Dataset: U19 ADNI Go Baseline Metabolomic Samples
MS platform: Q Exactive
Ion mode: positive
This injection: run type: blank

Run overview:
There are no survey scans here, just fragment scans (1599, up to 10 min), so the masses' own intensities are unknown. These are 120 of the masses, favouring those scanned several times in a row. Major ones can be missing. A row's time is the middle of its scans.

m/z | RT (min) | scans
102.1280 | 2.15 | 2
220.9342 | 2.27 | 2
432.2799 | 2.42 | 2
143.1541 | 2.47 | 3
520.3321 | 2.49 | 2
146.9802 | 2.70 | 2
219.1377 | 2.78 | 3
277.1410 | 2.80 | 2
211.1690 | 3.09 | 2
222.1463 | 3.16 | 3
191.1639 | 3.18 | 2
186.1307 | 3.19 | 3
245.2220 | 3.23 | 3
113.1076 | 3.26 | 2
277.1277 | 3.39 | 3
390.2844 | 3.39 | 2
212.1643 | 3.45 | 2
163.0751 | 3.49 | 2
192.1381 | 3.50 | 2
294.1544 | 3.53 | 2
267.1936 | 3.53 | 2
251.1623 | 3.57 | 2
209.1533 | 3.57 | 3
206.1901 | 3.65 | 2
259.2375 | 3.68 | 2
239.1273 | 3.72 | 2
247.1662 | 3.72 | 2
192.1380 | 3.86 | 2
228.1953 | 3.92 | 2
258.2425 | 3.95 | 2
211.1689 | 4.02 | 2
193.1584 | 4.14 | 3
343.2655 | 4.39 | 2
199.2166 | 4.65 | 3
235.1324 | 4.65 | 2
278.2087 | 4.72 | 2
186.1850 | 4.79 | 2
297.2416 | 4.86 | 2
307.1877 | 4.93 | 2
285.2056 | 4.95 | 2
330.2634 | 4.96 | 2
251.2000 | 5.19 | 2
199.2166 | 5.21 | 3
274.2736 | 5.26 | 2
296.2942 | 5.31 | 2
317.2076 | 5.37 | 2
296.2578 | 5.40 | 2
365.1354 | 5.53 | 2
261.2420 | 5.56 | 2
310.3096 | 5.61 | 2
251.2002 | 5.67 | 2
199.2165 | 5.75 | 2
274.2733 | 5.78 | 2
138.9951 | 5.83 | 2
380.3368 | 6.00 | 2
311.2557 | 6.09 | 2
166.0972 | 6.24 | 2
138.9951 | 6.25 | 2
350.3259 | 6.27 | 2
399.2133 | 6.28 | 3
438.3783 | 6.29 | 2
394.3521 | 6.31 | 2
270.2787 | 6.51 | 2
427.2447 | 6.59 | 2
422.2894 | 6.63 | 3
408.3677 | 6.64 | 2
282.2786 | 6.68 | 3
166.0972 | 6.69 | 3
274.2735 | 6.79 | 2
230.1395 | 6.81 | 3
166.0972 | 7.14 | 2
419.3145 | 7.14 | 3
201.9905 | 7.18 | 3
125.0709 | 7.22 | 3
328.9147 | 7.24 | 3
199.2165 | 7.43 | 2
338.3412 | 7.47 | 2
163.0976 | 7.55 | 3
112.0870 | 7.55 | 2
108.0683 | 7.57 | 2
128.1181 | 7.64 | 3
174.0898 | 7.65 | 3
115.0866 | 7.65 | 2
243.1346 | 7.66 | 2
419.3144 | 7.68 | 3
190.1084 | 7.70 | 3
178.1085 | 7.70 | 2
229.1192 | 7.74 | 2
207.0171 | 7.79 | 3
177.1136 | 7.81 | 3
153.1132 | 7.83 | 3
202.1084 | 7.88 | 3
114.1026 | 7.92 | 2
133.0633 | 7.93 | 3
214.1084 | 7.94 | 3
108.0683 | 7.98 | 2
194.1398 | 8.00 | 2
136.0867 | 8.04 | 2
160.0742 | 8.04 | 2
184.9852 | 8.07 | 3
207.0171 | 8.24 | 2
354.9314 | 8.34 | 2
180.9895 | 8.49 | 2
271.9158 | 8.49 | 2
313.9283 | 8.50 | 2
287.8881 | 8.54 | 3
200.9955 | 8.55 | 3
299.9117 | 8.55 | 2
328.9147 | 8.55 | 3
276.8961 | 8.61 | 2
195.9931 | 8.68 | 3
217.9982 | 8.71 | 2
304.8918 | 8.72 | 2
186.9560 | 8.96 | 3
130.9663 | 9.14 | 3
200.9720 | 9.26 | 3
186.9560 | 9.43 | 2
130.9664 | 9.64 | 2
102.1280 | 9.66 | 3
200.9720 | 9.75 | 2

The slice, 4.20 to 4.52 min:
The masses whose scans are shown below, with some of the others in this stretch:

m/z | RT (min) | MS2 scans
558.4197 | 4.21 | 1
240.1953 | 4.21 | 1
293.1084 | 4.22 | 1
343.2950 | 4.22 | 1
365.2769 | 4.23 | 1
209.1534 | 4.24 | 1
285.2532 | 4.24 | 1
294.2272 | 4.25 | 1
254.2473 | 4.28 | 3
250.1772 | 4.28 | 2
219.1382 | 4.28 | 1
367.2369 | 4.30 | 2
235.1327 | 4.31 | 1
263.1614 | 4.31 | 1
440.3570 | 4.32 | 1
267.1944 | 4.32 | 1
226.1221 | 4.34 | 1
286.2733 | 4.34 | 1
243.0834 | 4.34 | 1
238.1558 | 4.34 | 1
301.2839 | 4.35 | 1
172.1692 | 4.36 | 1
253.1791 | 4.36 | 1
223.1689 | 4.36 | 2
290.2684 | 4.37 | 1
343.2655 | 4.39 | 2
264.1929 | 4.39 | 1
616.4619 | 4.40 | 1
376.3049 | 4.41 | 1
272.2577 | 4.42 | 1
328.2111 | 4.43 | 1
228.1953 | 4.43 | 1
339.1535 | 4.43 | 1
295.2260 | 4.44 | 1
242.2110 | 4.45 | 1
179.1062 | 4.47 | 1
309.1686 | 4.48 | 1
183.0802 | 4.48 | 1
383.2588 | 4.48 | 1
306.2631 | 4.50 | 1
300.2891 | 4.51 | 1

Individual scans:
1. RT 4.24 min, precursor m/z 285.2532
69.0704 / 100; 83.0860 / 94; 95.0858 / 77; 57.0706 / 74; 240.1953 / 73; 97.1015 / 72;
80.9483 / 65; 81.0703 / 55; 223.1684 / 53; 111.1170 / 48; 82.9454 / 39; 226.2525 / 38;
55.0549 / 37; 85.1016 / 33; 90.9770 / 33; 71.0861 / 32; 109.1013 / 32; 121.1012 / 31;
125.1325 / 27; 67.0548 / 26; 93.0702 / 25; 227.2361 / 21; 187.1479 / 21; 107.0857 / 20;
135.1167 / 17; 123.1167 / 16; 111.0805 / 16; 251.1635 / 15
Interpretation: Neutral losses: C2H7N to 240.1953. Low-mass fragments fit 135.1167 C10H15+, 125.1325 C9H17+, 123.1167 C9H15+, 111.1170 C8H15+, 111.0805 C7H11O+, 109.1013 C8H13+, 97.1015 C7H13+, 95.0858 C7H11+, 85.1016 C6H13+, 83.0860 C6H11+, 81.0703 C6H9+, 71.0861 C5H11+, 69.0704 C5H9+, 67.0548 C5H7+. Ranked ion formulas (unconfirmed): C16H33N2O2+ 0.33. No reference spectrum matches.

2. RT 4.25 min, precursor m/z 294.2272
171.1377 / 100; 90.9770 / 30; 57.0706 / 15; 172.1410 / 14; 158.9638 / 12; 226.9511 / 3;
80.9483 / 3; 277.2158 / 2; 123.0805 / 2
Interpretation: Composition C14H32NO5+; not identified further. Some main peaks are unassigned, so the spectrum may be mixed.

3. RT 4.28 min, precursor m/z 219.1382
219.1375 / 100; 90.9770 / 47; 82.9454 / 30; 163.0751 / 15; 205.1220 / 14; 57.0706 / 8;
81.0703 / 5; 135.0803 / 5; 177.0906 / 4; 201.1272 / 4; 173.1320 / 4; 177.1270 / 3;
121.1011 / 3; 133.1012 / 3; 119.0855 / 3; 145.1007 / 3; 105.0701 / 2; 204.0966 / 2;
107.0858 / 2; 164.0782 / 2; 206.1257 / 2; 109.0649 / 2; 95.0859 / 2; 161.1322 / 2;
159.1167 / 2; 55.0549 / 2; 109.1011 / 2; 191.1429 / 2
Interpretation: Composition C14H19O2+; not identified further.

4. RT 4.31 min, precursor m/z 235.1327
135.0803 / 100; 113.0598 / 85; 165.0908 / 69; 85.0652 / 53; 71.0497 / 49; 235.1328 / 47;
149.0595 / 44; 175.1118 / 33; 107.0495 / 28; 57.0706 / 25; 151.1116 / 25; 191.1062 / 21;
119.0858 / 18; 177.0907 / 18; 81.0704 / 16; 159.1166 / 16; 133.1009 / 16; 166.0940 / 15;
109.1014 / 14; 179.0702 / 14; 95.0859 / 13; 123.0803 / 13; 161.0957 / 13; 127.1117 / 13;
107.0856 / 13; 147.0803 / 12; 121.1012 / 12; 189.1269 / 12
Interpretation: Composition C14H19O3+; not identified further.
Assigned peaks: 57.0706 C4H9+ loss of C10H10O3; 71.0497 C4H7O+ loss of C10H12O2; 81.0704 C6H9+ loss of C8H10O3; 85.0652 C5H9O+ loss of C9H10O2; 95.0859 C7H11+ loss of C7H8O3; 107.0495 C7H7O+ loss of C7H12O2; 107.0856 C8H11+ loss of C6H8O3; 109.1014 C8H13+ loss of C6H6O3; 113.0598 C6H9O2+ loss of C8H10O; 119.0858 C9H11+ loss of C5H8O3; 121.1012 C9H13+ loss of C5H6O3; 123.0803 C8H11O+ loss of C6H8O2; 127.1117 C8H15O+ loss of C6H4O2; 133.1009 C10H13+ loss of C4H6O3; 135.0803 C9H11O+ loss of C5H8O2; 147.0803 C10H11O+ loss of C4H8O2; 149.0595 C9H9O2+ loss of C5H10O; 151.1116 C10H15O+ loss of C4H4O2; 159.1166 C12H15+ loss of C2H4O3; 161.0957 C11H13O+ loss of C3H6O2; 165.0908 C10H13O2+ loss of C4H6O; 175.1118 C12H15O+ loss of C2H4O2; 177.0907 C11H13O2+ loss of C3H6O; 179.0702 C10H11O3+ loss of C4H8; 189.1269 C13H17O+ loss of CH2O2; 191.1062 C12H15O2+ loss of C2H4O; 235.1328 C14H19O3+ precursor

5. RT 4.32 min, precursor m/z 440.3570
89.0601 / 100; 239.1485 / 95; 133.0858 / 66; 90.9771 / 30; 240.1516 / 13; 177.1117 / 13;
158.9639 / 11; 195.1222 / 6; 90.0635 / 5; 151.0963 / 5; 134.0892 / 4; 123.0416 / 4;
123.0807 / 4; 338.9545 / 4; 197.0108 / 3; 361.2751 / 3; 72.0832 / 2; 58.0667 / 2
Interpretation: Likely formula C22H46O7 ([M+NH4]+, ion C22H50NO7+).
Assigned peaks: 89.0601 C4H9O2+; 133.0858 C6H13O3+; 151.0963 C6H15O4+; 177.1117 C8H17O4+; 195.1222 C8H19O5+; 239.1485 C10H23O6+
Chance of each structure for C22H46O7 [M+NH4]+: OCCCCCCCCCCCCOCCOCCOCCOCCOCCO, p=0.21; CCCCCCCCCCC(O)COCCOCCOCCOCCOCCO, p=0.05; not listed, p=0.74

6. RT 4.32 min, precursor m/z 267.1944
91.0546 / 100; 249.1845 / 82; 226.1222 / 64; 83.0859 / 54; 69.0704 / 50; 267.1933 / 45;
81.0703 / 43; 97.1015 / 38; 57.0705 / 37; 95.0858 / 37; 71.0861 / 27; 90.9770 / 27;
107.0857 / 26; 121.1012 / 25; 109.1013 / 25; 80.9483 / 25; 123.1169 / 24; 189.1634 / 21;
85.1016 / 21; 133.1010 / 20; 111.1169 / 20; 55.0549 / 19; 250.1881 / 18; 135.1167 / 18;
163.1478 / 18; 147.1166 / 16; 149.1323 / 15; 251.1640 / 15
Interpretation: Composition C16H27O3+; not identified further.
Assigned peaks: 55.0549 C4H7+; 57.0705 C4H9+; 69.0704 C5H9+ loss of C11H18O3; 71.0861 C5H11+ loss of C11H16O3; 81.0703 C6H9+ loss of C10H18O3; 83.0859 C6H11+ loss of C10H16O3; 85.1016 C6H13+ loss of C10H14O3; 91.0546 C7H7+ loss of C9H20O3; 95.0858 C7H11+ loss of C9H16O3; 97.1015 C7H13+ loss of C9H14O3; 107.0857 C8H11+ loss of C8H16O3; 109.1013 C8H13+ loss of C8H14O3; 111.1169 C8H15+ loss of C8H12O3; 121.1012 C9H13+ loss of C7H14O3; 123.1169 C9H15+ loss of C7H12O3; 133.1010 C10H13+ loss of C6H14O3; 135.1167 C10H15+ loss of C6H12O3; 147.1166 C11H15+ loss of C5H12O3; 149.1323 C11H17+ loss of C5H10O3; 163.1478 C12H19+ loss of C4H8O3; 189.1634 C14H21+ loss of C2H6O3; 249.1845 C16H25O2+ loss of H2O; 251.1640 C15H23O3+ loss of CH4; 267.1933 C16H27O3+ precursor

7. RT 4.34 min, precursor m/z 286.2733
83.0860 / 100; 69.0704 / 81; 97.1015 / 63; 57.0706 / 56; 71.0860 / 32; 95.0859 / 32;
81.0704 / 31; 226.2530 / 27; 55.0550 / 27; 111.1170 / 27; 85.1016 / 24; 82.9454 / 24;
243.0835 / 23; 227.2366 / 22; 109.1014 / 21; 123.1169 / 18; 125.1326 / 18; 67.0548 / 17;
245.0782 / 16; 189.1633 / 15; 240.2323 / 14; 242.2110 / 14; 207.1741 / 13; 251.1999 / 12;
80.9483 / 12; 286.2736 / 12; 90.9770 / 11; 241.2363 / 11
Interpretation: Composition C17H36NO2+; not identified further.
Assigned peaks: 55.0550 C4H7+; 57.0706 C4H9+; 67.0548 C5H7+; 69.0704 C5H9+; 71.0860 C5H11+; 81.0704 C6H9+; 83.0860 C6H11+; 85.1016 C6H13+; 95.0859 C7H11+; 97.1015 C7H13+ loss of C10H23NO2; 109.1014 C8H13+; 111.1170 C8H15+ loss of C9H21NO2; 123.1169 C9H15+; 125.1326 C9H17+ loss of C8H19NO2; 226.2530 C15H32N+ loss of C2H4O2; 227.2366 C15H31O+ loss of C2H5NO; 240.2323 C15H30NO+ loss of C2H6O; 242.2110 C14H28NO2+ loss of C3H8; 286.2736 C17H36NO2+ precursor

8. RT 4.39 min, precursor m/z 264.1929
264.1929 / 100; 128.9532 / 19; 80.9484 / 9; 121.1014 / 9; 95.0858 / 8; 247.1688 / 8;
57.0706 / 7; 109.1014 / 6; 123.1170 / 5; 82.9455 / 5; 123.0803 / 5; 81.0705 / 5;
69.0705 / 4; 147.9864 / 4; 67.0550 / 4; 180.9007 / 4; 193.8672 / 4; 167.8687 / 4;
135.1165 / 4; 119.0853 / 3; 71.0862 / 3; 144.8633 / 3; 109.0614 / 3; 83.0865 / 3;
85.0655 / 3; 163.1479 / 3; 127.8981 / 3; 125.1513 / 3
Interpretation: Reads as inorganic or metal-containing ion. This scan alone may not settle the call.

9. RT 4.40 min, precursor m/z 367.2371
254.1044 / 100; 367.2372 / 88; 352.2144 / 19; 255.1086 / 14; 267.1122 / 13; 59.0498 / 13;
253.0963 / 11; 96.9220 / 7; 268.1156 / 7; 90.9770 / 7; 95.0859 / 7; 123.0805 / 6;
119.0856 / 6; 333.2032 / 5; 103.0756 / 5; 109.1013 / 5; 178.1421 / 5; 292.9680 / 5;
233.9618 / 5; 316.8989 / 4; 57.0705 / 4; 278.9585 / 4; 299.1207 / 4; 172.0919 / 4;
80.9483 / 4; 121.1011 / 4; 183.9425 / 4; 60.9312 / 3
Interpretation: Tentative composition C23H31N2O2+.

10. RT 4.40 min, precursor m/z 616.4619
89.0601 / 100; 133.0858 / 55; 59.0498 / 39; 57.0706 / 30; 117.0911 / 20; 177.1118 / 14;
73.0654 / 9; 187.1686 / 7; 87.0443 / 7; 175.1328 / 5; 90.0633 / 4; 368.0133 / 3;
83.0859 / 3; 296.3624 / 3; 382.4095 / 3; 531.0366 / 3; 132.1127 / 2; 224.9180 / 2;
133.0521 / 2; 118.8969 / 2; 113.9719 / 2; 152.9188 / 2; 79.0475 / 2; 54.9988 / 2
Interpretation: Likely formula C30H62O11 ([M+NH4]+, ion C30H66NO11+).
Assigned peaks: 57.0706 C4H9+; 59.0498 C3H7O+; 73.0654 C4H9O+; 87.0443 C4H7O2+; 89.0601 C4H9O2+; 117.0911 C6H13O2+; 133.0858 C6H13O3+; 175.1328 C9H19O3+; 177.1118 C8H17O4+; 187.1686 C11H23O2+

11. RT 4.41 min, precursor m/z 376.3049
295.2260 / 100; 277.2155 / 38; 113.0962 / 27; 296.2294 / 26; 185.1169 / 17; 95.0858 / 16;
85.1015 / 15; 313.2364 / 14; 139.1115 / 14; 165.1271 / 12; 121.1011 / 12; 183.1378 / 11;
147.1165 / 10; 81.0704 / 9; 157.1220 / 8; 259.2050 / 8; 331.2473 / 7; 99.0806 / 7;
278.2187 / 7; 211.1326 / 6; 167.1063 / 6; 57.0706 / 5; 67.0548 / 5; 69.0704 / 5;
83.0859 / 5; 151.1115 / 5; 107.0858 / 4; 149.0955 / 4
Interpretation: Likely formula C20H38O5 ([M+NH4]+, ion C20H42NO5+).

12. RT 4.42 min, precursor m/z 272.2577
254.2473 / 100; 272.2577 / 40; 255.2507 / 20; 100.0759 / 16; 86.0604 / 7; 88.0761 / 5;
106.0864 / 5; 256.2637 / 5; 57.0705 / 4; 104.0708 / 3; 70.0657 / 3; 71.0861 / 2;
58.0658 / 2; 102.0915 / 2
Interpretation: Likely formula C16H33NO2 ([M+H]+, ion C16H34NO2+).

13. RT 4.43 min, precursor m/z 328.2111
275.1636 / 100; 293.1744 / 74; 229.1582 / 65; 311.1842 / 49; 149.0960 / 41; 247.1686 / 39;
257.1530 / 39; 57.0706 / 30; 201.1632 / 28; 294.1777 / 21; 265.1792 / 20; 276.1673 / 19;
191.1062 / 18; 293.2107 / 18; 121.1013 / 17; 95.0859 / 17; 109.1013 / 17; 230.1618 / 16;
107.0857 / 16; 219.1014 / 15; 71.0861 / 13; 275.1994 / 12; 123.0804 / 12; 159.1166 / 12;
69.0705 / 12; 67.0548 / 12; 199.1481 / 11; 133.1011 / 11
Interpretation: Likely formula C17H26O5 ([M+NH4]+, ion C17H30NO5+).
Assigned peaks: 57.0706 C4H9+; 67.0548 C5H7+; 69.0705 C5H9+; 71.0861 C5H11+; 95.0859 C7H11+; 107.0857 C8H11+; 109.1013 C8H13+; 121.1013 C9H13+; 123.0804 C8H11O+; 133.1011 C10H13+ loss of C7H17NO5; 149.0960 C10H13O+ loss of C7H17NO4; 159.1166 C12H15+; 199.1481 C15H19+; 201.1632 C15H21+; 229.1582 C16H21O+; 293.1744 C17H25O4+ loss of H2O + NH3

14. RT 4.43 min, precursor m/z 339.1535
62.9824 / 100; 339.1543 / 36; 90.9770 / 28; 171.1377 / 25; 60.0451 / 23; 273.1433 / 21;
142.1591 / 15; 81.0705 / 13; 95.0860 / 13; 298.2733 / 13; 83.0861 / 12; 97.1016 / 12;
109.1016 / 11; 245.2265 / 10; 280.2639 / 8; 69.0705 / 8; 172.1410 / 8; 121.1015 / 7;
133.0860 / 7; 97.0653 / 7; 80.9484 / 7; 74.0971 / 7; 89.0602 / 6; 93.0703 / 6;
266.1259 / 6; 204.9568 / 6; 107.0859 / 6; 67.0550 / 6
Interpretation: Low-mass fragments fit 142.1591 C9H20N+, 133.0860 C6H13O3+, 121.1015 C9H13+, 109.1016 C8H13+, 107.0859 C8H11+, 97.1016 C7H13+, 97.0653 C6H9O+, 95.0860 C7H11+, 93.0703 C7H9+, 89.0602 C4H9O2+, 83.0861 C6H11+. Formula: undetermined. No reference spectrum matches.

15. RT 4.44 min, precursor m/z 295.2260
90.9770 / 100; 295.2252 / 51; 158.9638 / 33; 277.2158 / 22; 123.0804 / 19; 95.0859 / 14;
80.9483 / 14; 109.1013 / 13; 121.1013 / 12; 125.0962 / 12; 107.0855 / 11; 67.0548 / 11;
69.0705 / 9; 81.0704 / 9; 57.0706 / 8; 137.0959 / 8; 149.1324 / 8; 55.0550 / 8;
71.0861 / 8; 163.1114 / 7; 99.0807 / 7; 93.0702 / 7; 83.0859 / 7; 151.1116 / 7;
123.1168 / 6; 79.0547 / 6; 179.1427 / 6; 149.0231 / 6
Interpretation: Neutral losses: H2O to 277.2158. Low-mass fragments fit 151.1116 C10H15O+, 149.1324 C11H17+, 137.0959 C9H13O+, 125.0962 C8H13O+, 123.1168 C9H15+, 123.0804 C8H11O+, 121.1013 C9H13+, 109.1013 C8H13+, 107.0855 C8H11+, 99.0807 C6H11O+, 95.0859 C7H11+, 93.0702 C7H9+, 83.0859 C6H11+, 81.0704 C6H9+, 79.0547 C6H7+, 71.0861 C5H11+, 69.0705 C5H9+, 67.0548 C5H7+. Formula: undetermined. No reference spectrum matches.

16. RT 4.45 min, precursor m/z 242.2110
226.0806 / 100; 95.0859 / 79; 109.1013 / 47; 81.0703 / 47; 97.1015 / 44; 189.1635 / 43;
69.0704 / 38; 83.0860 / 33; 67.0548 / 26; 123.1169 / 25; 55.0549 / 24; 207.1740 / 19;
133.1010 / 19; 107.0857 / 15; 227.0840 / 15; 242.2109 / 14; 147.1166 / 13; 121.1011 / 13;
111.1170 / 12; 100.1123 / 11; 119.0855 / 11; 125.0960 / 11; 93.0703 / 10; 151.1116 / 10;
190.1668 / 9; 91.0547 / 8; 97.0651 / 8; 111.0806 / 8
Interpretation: Composition C14H28NO2+; not identified further.
Assigned peaks: 55.0549 C4H7+ loss of C10H21NO2; 67.0548 C5H7+ loss of C9H21NO2; 69.0704 C5H9+ loss of C9H19NO2; 81.0703 C6H9+ loss of C8H19NO2; 83.0860 C6H11+ loss of C8H17NO2; 91.0547 C7H7+; 93.0703 C7H9+; 95.0859 C7H11+ loss of C7H17NO2; 97.0651 C6H9O+ loss of C8H19NO; 97.1015 C7H13+ loss of C7H15NO2; 107.0857 C8H11+; 109.1013 C8H13+ loss of C6H15NO2; 111.0806 C7H11O+ loss of C7H17NO; 111.1170 C8H15+ loss of C6H13NO2; 119.0855 C9H11+; 121.1011 C9H13+; 123.1169 C9H15+ loss of C5H13NO2; 125.0960 C8H13O+ loss of C6H15NO; 133.1010 C10H13+; 147.1166 C11H15+; 189.1635 C14H21+ loss of 2 H2O + NH3; 207.1740 C14H23O+ loss of H2O + NH3; 242.2109 C14H28NO2+ precursor

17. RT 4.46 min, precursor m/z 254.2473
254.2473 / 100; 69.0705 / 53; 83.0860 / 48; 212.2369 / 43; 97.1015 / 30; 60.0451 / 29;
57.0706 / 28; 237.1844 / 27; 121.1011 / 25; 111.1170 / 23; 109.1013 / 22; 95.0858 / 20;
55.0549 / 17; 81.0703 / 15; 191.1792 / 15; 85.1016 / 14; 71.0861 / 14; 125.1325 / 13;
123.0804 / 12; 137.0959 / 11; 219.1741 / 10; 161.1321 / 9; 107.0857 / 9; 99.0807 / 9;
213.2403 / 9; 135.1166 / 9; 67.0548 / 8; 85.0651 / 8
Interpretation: Composition C16H32NO+; not identified further.
Assigned peaks: 55.0549 C4H7+ loss of C12H25NO; 57.0706 C4H9+ loss of C12H23NO; 60.0451 C2H6NO+ loss of C14H26; 67.0548 C5H7+ loss of C11H25NO; 69.0705 C5H9+ loss of C11H23NO; 71.0861 C5H11+ loss of C11H21NO; 81.0703 C6H9+ loss of C10H23NO; 83.0860 C6H11+ loss of C10H21NO; 85.0651 C5H9O+ loss of C11H23N; 85.1016 C6H13+ loss of C10H19NO; 95.0858 C7H11+ loss of C9H21NO; 97.1015 C7H13+ loss of C9H19NO; 99.0807 C6H11O+ loss of C10H21N; 107.0857 C8H11+; 109.1013 C8H13+ loss of C8H19NO; 111.1170 C8H15+ loss of C8H17NO; 121.1011 C9H13+; 123.0804 C8H11O+; 125.1325 C9H17+ loss of C7H15NO; 135.1166 C10H15+; 137.0959 C9H13O+; 191.1792 C14H23+; 212.2369 C14H30N+ loss of C2H2O; 254.2473 C16H32NO+ precursor

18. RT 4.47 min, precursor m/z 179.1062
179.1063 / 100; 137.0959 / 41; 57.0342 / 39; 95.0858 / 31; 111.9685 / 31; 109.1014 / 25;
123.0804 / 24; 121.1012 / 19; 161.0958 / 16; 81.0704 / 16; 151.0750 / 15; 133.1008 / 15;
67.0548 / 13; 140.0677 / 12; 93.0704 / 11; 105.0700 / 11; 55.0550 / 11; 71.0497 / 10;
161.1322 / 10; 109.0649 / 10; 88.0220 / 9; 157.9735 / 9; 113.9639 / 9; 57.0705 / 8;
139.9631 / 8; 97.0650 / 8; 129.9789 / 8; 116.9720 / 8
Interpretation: Likely formula C11H14O2 ([M+H]+, ion C11H15O2+).
Assigned peaks: 55.0550 C4H7+ loss of C7H8O2; 57.0342 C3H5O+ loss of C8H10O; 57.0705 C4H9+ loss of C7H6O2; 67.0548 C5H7+ loss of C6H8O2; 71.0497 C4H7O+ loss of C7H8O; 81.0704 C6H9+ loss of C5H6O2; 93.0704 C7H9+ loss of C4H6O2; 95.0858 C7H11+ loss of C4H4O2; 97.0650 C6H9O+ loss of C5H6O; 105.0700 C8H9+ loss of C3H6O2; 109.0649 C7H9O+ loss of C4H6O; 109.1014 C8H13+ loss of C3H2O2; 121.1012 C9H13+ loss of C2H2O2; 123.0804 C8H11O+ loss of C3H4O; 133.1008 C10H13+ loss of CH2O2; 137.0959 C9H13O+ loss of C2H2O; 151.0750 C9H11O2+ loss of C2H4; 161.0958 C11H13O+ loss of H2O; 179.1063 C11H15O2+ precursor

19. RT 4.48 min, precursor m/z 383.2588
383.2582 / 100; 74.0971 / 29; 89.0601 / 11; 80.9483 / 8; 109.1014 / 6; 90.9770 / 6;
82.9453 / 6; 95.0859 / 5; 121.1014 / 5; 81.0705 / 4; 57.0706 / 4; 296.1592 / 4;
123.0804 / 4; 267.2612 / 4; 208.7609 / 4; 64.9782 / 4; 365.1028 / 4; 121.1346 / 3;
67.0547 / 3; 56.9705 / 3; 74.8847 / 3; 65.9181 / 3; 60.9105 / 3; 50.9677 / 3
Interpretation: Tentative composition C25H35O3+. This scan alone may not settle the call.

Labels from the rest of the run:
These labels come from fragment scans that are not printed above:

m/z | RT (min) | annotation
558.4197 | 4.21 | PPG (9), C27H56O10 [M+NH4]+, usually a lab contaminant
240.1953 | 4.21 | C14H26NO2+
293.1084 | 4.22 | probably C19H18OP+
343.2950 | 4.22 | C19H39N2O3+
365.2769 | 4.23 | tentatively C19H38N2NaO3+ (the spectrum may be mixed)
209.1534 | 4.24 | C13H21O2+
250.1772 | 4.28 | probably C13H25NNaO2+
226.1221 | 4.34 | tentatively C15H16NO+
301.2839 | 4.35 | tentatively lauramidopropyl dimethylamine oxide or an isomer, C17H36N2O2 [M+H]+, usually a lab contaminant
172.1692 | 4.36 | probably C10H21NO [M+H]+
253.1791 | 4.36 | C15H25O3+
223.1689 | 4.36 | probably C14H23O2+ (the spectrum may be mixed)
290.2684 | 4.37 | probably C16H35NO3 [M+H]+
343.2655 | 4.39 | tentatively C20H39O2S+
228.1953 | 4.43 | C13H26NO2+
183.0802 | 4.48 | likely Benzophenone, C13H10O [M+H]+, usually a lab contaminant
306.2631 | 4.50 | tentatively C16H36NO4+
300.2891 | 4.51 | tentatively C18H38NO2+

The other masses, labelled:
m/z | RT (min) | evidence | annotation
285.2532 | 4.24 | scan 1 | no label
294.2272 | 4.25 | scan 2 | probably C14H32NO5+ (the spectrum may be mixed)
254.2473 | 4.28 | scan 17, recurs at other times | C16H32NO+ (perhaps background, or a peak's tail)
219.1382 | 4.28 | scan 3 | probably C14H19O2+
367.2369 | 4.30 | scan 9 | tentatively C23H31N2O2+
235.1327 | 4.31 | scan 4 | C14H19O3+
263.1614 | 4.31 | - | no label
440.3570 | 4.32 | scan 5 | probably C22H46O7 [M+NH4]+
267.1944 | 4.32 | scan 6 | C16H27O3+
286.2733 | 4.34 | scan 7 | C17H36NO2+
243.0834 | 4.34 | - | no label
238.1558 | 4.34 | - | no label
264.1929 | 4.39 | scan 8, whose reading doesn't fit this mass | no label
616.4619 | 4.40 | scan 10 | probably C30H62O11 [M+NH4]+
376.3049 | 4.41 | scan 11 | probably C20H38O5 [M+NH4]+, in a PEG-type series, so probably a contaminant
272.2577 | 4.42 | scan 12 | probably C16H33NO2 [M+H]+
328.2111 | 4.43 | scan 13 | probably C17H26O5 [M+NH4]+
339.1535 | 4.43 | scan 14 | no label
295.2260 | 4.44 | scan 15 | no label
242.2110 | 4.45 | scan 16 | C14H28NO2+
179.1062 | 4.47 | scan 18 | probably C11H14O2 [M+H]+
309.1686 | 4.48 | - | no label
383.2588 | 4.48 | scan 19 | tentatively C25H35O3+